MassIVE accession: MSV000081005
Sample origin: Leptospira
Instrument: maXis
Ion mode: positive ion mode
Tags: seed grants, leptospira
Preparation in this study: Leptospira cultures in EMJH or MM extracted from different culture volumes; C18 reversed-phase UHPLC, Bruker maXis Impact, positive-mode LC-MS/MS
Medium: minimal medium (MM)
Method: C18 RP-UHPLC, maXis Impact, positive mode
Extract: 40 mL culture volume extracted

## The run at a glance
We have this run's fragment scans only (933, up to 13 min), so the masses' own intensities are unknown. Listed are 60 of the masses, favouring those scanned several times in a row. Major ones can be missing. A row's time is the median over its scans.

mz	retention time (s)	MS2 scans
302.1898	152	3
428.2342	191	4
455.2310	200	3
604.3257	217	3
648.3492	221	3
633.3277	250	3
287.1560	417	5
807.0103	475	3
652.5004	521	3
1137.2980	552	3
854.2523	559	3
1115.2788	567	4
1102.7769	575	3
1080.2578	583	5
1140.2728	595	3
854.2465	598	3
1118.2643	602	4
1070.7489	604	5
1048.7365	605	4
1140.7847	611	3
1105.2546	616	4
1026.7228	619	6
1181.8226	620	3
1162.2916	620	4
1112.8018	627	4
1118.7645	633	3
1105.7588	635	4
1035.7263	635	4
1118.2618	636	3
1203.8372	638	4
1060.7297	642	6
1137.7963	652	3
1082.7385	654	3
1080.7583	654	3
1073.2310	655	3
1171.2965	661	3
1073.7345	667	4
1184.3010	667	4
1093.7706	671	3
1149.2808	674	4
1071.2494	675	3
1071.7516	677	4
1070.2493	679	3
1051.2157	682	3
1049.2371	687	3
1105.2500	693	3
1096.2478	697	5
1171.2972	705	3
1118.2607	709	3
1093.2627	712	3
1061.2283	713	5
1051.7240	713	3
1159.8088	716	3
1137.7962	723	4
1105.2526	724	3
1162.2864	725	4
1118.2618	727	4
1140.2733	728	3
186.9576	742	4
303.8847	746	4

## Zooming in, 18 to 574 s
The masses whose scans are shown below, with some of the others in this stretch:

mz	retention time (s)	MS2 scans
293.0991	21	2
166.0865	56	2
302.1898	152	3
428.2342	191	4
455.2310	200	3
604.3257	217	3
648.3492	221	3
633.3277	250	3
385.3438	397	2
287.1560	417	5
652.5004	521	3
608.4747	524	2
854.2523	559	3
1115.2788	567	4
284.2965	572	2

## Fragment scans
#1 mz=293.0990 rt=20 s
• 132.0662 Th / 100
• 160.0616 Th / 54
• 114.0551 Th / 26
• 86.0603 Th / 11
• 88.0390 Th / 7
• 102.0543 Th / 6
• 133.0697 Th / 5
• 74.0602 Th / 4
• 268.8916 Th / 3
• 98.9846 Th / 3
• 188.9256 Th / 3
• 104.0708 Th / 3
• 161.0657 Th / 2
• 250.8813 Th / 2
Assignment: [M+H]+ of C10H16N2O8: EDTA, O=C(O)CN(CCN(CC(=O)O)CC(=O)O)CC(=O)O. Confidence 0.92. Likely class: Carboxylic acids and derivatives.
Peaks:
  86.0603 = C4H8NO+
  88.0390 = C3H6NO2+
  102.0543 = C4H8NO2+
  114.0551 = C5H8NO2+
  132.0662 = C5H10NO3+
  160.0616 = C6H10NO4+ (*CCN(CC(=O)O)CC(=O)O)
Candidates for C10H16N2O8 [M+H]+, with the chance of each:
  EDTA, O=C(O)CN(CCN(CC(=O)O)CC(=O)O)CC(=O)O 92%
  other 8%

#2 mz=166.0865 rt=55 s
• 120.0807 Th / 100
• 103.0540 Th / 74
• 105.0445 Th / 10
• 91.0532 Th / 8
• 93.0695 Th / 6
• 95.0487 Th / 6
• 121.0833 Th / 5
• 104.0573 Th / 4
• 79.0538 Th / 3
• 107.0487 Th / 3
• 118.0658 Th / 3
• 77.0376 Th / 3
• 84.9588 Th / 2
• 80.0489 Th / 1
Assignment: [M+H]+ of C9H11NO2: Phenylalanine, NC(Cc1ccccc1)C(=O)O. Confidence 0.94. Likely class: Carboxylic acids and derivatives.
Peaks:
  91.0532 = C7H7+ benzyl/tropylium
  93.0695 = C7H9+ (*Cc1ccccc1)
  95.0487 = C6H7O+ loss of C3H5NO
  103.0540 = C8H7+ loss of CH5NO2
  120.0807 = C8H10N+ phenylalanine immonium
Candidates for C9H11NO2 [M+H]+, with the chance of each:
  Phenylalanine, NC(Cc1ccccc1)C(=O)O 94%
  other 6%

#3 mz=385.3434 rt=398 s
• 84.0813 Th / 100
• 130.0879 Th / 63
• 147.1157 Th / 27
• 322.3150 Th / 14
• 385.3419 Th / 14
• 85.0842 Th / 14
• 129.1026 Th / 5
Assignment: Likely formula C22H44N2O3 ([M+H]+, ion C22H45N2O3+). Confidence 0.97.
Peaks:
  84.0813 = C5H10N+
  129.1026 = C6H13N2O+
  130.0879 = C6H12NO2+
  147.1157 = C11H15+
  385.3419 = C22H45N2O3+ (precursor)
Candidates for C22H44N2O3 [M+H]+, with the chance of each:
  2-amino-6-(hexadecanoylamino)hexanoic acid, CCCCCCCCCCCCCCCC(=O)NCCCCC(N)C(=O)O 18%
  Lys-C16:0, CCCCCCCCCCCCCCCC(=O)NC(CCCCN)C(=O)O 12%
  other 70%

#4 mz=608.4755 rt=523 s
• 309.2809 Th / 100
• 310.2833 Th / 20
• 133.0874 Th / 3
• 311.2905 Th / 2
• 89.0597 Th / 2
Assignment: Likely formula C32H62O9 ([M+NH4]+, ion C32H66NO9+). Confidence 1.00.
Candidates for C32H62O9 [M+NH4]+, with the chance of each:
  CCCCCCCCC=CCCCCCCCC(=O)OCCOCCOCCOCCOCCOCCOCCO (in silico) 17%
  other 83%

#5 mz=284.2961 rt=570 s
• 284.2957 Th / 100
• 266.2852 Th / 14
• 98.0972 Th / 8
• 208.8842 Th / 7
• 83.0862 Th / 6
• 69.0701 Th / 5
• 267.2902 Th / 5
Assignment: Likely formula C18H37NO ([M+H]+, ion C18H38NO+). Confidence 0.92.
Peaks:
  69.0701 = C5H9+
  83.0862 = C6H11+
  98.0972 = C6H12N+
  266.2852 = C18H36N+ loss of H2O
  284.2957 = C18H38NO+ (precursor)

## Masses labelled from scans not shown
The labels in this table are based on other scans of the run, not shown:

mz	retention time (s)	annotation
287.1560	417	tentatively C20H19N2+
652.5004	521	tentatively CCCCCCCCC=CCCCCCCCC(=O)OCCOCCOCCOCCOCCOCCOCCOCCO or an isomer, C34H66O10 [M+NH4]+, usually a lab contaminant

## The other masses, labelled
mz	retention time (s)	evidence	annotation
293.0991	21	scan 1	EDTA, C10H16N2O8 [M+H]+, usually a lab contaminant
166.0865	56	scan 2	Phenylalanine, C9H11NO2 [M+H]+
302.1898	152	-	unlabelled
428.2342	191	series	likely a PEG-type polymer or detergent, one of a series with steps of C2H4O
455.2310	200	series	likely a PEG-type polymer or detergent, one of a series with steps of C2H4O
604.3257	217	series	likely a PEG-type polymer or detergent, one of a series with steps of C2H4O
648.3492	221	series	likely a PEG-type polymer or detergent, one of a series with steps of C2H4O
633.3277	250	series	likely a PEG-type polymer or detergent, one of a series with steps of C2H4O
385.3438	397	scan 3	probably C22H44N2O3 [M+H]+
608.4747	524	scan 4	probably C32H62O9 [M+NH4]+
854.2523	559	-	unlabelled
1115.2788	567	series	likely a PEG-type polymer or detergent, one of a series with steps of C2H4O
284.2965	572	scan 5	probably C18H37NO [M+H]+